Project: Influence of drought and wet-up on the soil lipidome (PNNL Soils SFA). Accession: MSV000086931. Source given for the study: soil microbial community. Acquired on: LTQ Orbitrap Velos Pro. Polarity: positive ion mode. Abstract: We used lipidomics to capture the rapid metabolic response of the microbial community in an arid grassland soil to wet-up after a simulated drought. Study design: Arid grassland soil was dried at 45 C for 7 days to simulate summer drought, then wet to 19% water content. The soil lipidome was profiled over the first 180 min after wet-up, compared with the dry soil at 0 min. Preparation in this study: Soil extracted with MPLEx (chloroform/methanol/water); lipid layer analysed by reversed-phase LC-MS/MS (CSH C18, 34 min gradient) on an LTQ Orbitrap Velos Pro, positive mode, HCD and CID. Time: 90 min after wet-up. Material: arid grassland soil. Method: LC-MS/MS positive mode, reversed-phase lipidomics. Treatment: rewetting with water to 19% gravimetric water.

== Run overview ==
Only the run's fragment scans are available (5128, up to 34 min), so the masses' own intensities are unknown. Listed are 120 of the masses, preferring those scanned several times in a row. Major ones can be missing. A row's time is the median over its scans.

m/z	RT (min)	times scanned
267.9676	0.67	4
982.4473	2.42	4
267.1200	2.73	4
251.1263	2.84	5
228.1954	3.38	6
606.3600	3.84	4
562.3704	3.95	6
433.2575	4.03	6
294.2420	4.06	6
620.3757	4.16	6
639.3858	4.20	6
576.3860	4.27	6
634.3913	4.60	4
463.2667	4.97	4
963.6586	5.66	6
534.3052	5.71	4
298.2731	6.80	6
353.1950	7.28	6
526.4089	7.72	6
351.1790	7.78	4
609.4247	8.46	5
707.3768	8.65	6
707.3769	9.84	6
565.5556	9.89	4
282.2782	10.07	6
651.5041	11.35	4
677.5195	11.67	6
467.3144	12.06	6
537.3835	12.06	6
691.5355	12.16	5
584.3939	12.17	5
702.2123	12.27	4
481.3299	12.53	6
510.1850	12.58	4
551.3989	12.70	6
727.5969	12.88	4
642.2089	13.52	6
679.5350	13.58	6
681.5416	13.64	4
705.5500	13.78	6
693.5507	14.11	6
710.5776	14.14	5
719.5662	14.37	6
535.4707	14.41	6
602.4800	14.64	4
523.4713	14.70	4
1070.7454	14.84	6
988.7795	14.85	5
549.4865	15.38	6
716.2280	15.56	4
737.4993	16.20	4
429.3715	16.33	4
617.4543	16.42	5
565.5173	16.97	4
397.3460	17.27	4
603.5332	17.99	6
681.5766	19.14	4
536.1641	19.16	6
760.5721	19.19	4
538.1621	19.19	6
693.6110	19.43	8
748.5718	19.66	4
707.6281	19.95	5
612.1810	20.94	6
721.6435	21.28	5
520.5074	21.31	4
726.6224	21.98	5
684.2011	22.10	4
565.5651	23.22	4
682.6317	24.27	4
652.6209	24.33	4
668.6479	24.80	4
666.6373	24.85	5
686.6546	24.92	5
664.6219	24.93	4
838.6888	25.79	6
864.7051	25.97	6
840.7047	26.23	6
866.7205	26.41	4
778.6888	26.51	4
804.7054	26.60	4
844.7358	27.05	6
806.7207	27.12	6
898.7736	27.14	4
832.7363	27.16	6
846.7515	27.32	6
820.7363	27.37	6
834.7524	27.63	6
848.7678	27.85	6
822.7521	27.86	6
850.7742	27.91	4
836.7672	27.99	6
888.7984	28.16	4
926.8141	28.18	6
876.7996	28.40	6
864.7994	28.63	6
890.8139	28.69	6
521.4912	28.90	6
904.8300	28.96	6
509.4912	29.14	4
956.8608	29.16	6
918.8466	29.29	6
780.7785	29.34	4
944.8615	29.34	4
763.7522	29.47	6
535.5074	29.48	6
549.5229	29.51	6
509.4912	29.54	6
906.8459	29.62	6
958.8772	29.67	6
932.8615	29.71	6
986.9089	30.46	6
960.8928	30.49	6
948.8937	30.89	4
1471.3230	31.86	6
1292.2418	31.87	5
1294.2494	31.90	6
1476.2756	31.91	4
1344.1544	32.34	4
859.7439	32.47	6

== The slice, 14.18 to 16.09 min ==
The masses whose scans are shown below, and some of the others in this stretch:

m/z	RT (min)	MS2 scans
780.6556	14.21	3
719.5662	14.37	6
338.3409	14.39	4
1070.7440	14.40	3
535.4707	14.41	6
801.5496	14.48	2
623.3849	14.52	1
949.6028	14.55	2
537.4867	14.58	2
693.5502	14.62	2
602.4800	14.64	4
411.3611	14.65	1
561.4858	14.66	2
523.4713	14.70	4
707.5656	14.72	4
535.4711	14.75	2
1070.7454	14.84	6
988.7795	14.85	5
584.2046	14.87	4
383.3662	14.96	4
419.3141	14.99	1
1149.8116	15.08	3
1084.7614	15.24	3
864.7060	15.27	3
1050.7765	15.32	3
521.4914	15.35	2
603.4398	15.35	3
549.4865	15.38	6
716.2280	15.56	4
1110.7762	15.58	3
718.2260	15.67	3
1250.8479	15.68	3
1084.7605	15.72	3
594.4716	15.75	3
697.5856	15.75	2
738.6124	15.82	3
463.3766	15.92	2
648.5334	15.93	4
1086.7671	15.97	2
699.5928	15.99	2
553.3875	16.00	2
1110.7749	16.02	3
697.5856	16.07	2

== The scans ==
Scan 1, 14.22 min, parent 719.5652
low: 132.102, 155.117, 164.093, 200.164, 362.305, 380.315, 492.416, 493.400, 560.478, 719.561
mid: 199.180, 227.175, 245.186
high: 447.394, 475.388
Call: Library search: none. Tentative formulas, best first: C39H80N2O7P+ 0.17. Small ions: 132.102 C6H14NO2+.

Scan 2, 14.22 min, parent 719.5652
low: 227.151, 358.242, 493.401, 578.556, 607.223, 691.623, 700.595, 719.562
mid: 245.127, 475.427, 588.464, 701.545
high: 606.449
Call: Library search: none. Tentative formulas, best first: C39H80N2O7P+ 0.12.

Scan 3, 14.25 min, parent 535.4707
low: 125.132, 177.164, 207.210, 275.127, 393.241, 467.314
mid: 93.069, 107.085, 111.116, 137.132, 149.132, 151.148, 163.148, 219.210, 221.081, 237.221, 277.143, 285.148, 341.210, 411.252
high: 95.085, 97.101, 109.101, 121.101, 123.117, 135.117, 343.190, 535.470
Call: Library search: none. No formula scored well. Small ions: 163.148 C12H19+, 151.148 C11H19+, 149.132 C11H17+, 137.132 C10H17+, 135.117 C10H15+, 125.132 C9H17+, 123.117 C9H15+, 121.101 C9H13+, 111.116 C8H15+, 109.101 C8H13+, 107.085 C8H11+, 97.101 C7H13+, 95.085 C7H11+, 93.069 C7H9+.

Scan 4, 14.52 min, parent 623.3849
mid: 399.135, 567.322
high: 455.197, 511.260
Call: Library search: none. Tentative formulas, best first: C38H56O5P+ 0.25. Losses from the precursor: C4H8 to 567.322.

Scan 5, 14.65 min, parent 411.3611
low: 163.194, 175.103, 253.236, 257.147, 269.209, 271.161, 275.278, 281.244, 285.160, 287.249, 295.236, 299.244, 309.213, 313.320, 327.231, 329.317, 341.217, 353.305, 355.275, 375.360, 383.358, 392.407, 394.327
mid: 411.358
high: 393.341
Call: Ion formula probably C29H47O+. Some main peaks are unassigned, so the spectrum may be mixed.

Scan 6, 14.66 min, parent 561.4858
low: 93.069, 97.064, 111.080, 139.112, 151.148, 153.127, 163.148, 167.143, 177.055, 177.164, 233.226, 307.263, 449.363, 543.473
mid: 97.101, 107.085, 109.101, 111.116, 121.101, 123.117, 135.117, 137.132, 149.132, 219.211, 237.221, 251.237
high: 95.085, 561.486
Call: Ion formula probably C36H65O4+.
Peaks:
  93.069 C7H9+
  95.085 C7H11+
  97.064 C6H9O+
  97.101 C7H13+
  107.085 C8H11+
  109.101 C8H13+
  111.080 C7H11O+
  111.116 C8H15+
  121.101 C9H13+
  123.117 C9H15+
  135.117 C10H15+
  137.132 C10H17+
  139.112 C9H15O+
  149.132 C11H17+
  151.148 C11H19+
  153.127 C10H17O+
  163.148 C12H19+
  167.143 C11H19O+
  177.055 C10H9O3+
  177.164 C13H21+
  219.211 C16H27+
  233.226 C17H29+
  237.221 C16H29O+
  251.237 C17H31O+
  307.263 C20H35O2+
  449.363 C28H49O4+
  543.473 C36H63O3+ (H2O lost)
  561.486 precursor

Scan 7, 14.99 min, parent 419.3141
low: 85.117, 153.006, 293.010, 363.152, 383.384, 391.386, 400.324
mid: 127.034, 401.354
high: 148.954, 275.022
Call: The ion is C26H43O4+. A better scan would help confirm this. Some main peaks are unassigned, so the spectrum may be mixed.

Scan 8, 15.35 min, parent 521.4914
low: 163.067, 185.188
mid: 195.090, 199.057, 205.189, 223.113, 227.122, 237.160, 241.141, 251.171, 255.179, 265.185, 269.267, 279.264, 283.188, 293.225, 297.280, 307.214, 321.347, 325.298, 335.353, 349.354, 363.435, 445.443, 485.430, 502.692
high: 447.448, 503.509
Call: The ion is C34H65O3+. This ion alone may not settle the call. Some main peaks are unassigned, so the spectrum may be mixed.

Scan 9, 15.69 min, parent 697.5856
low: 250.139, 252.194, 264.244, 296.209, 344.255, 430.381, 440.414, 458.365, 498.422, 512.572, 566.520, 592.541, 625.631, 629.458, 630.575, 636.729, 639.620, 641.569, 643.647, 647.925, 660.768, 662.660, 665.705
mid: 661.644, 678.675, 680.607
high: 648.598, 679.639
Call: Likely inorganic or metal-containing ion. (p = 0.65)

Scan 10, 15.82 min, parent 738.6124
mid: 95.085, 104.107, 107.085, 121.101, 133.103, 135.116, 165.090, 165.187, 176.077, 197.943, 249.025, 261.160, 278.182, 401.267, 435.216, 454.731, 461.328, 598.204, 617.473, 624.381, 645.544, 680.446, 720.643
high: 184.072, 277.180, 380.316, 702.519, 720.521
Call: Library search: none. No formula scored well. Small ions: 135.116 C10H15+, 121.101 C9H13+, 107.085 C8H11+, 104.107 C5H14NO+, 95.085 C7H11+. Commonly read as 104.107 (choline), though other structures fit.

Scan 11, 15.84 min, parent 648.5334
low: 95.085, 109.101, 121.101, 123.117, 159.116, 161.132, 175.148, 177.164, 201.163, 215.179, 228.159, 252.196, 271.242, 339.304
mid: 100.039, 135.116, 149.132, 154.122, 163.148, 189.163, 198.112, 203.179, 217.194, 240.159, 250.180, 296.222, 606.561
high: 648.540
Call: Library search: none. Tentative formulas, best first: C43H70NO3+ 0.78; C36H75NO6P+ 0.21. Assuming C43H70NO3+: assigned product ions: 339.304 C25H39+, 296.222 C17H30NO3+, 271.242 C20H31+, 252.196 C15H26NO2+, 250.180 C15H24NO2+, 240.159 C13H22NO3+, 228.159 C12H22NO3+, 217.194 C16H25+, 215.179 C16H23+, 203.179 C15H23+, 201.163 C15H21+, 198.112 C10H16NO3+, 189.163 C14H21+, 177.164 C13H21+, 175.148 C13H19+, 163.148 C12H19+, 161.132 C12H17+, 159.116 C12H15+, 154.122 C9H16NO+, 149.132 C11H17+, 135.116 C10H15+, 123.117 C9H15+, 121.101 C9H13+, 109.101 C8H13+, 100.039 C4H6NO2+, 95.085 C7H11+.

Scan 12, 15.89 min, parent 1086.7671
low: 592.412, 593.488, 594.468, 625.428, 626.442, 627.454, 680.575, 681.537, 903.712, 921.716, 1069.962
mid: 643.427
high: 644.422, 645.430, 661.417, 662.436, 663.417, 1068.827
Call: Ion formula probably C70H104NO8+. This ion alone may not settle the call.

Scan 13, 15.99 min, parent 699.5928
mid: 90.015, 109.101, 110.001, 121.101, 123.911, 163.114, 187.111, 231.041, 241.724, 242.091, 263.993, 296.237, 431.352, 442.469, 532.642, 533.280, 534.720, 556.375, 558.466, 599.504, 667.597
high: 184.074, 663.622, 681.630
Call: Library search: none. No formula scored well. Small ions: 121.101 C9H13+, 109.101 C8H13+.

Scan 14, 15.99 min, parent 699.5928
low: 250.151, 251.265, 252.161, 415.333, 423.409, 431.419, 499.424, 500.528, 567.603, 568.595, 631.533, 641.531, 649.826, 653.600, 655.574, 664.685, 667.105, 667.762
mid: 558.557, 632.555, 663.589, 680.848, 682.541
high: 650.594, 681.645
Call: Likely inorganic or metal-containing ion. (p = 0.65)

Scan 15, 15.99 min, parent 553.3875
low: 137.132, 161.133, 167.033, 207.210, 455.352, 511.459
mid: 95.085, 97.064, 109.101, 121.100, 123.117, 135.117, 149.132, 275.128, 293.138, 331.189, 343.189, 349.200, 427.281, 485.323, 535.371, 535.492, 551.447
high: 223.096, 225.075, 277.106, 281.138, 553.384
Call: Likely formula C35H52O5 ([M+H]+, ion C35H53O5+). (p = 0.77). Likely class: Prenol lipids.
Peaks:
  95.085 C7H11+
  97.064 C6H9O+
  109.101 C8H13+
  121.100 C9H13+
  123.117 C9H15+
  135.117 C10H15+
  137.132 C10H17+
  149.132 C11H17+
  167.033 C8H7O4+
  207.210 C15H27+
  223.096 C12H15O4+
  225.075 C11H13O5+
  275.128 C16H19O4+
  277.106 C15H17O5+
  281.138 C15H21O5+
  293.138 C16H21O5+
  331.189 C20H27O4+
  343.189 C21H27O4+
  349.200 C20H29O5+
  455.352 C30H47O3+ (C5H6O2 lost)
  485.323 C30H45O5+ (C5H8 lost)
  553.384 precursor

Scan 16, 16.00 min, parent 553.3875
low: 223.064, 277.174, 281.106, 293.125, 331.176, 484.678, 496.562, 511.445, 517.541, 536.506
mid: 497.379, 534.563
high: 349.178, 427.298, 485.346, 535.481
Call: Ion formula probably C35H53O5+. A better scan would help confirm this. Some main peaks are unassigned, so the spectrum may be mixed.

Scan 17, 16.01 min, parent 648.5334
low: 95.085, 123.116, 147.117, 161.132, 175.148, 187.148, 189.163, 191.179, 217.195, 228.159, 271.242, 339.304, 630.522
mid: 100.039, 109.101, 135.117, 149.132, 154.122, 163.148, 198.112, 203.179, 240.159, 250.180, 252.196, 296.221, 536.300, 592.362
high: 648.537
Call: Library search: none. No formula scored well. Losses from the precursor: H2O to 630.522. Small ions: 163.148 C12H19+, 161.132 C12H17+, 154.122 C9H16NO+, 149.132 C11H17+, 147.117 C11H15+, 135.117 C10H15+, 123.116 C9H15+, 109.101 C8H13+, 100.039 C4H6NO2+, 95.085 C7H11+.

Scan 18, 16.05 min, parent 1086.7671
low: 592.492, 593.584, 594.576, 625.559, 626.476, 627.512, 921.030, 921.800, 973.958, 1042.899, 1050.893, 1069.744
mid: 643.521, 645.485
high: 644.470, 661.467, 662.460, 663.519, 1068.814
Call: Ion formula probably C70H104NO8+. This ion alone may not settle the call. (p = 0.68).
Peaks:
  626.476 C39H64NO5+
  643.521 C48H67+
  645.485 C43H65O4+
  661.467 C39H65O8+
  662.460 C38H64NO8+
  663.519 C40H71O7+

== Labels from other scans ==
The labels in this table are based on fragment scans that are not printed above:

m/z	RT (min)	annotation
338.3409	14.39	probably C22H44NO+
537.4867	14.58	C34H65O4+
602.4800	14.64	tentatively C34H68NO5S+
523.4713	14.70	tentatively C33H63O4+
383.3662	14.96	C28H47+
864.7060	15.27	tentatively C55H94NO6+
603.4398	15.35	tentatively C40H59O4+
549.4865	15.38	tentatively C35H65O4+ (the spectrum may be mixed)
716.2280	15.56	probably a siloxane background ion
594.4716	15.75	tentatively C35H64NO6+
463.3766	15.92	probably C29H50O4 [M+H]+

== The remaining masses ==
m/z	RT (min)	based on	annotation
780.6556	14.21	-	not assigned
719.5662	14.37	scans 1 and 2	not assigned
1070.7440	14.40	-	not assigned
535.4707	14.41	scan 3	not assigned
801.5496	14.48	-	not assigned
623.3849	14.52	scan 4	not assigned
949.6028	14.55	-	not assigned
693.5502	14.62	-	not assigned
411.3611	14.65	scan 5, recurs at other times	tentatively C29H47O+ (the spectrum may be mixed) (perhaps background, or a peak's tail)
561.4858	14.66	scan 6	tentatively C36H65O4+
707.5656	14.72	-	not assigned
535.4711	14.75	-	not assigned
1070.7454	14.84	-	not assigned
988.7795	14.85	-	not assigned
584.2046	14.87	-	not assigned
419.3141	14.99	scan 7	probably C26H43O4+ (the spectrum may be mixed)
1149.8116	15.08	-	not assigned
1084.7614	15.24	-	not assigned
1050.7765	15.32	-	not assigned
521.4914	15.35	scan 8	probably C34H65O3+ (the spectrum may be mixed)
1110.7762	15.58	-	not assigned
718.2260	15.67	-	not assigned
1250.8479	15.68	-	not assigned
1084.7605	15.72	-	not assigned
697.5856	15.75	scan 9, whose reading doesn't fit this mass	not assigned
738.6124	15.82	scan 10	not assigned
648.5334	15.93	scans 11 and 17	not assigned
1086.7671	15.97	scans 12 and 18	tentatively C70H104NO8+
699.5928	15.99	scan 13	not assigned
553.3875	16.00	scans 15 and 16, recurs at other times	probably C35H52O5 [M+H]+ (perhaps background, or a peak's tail)
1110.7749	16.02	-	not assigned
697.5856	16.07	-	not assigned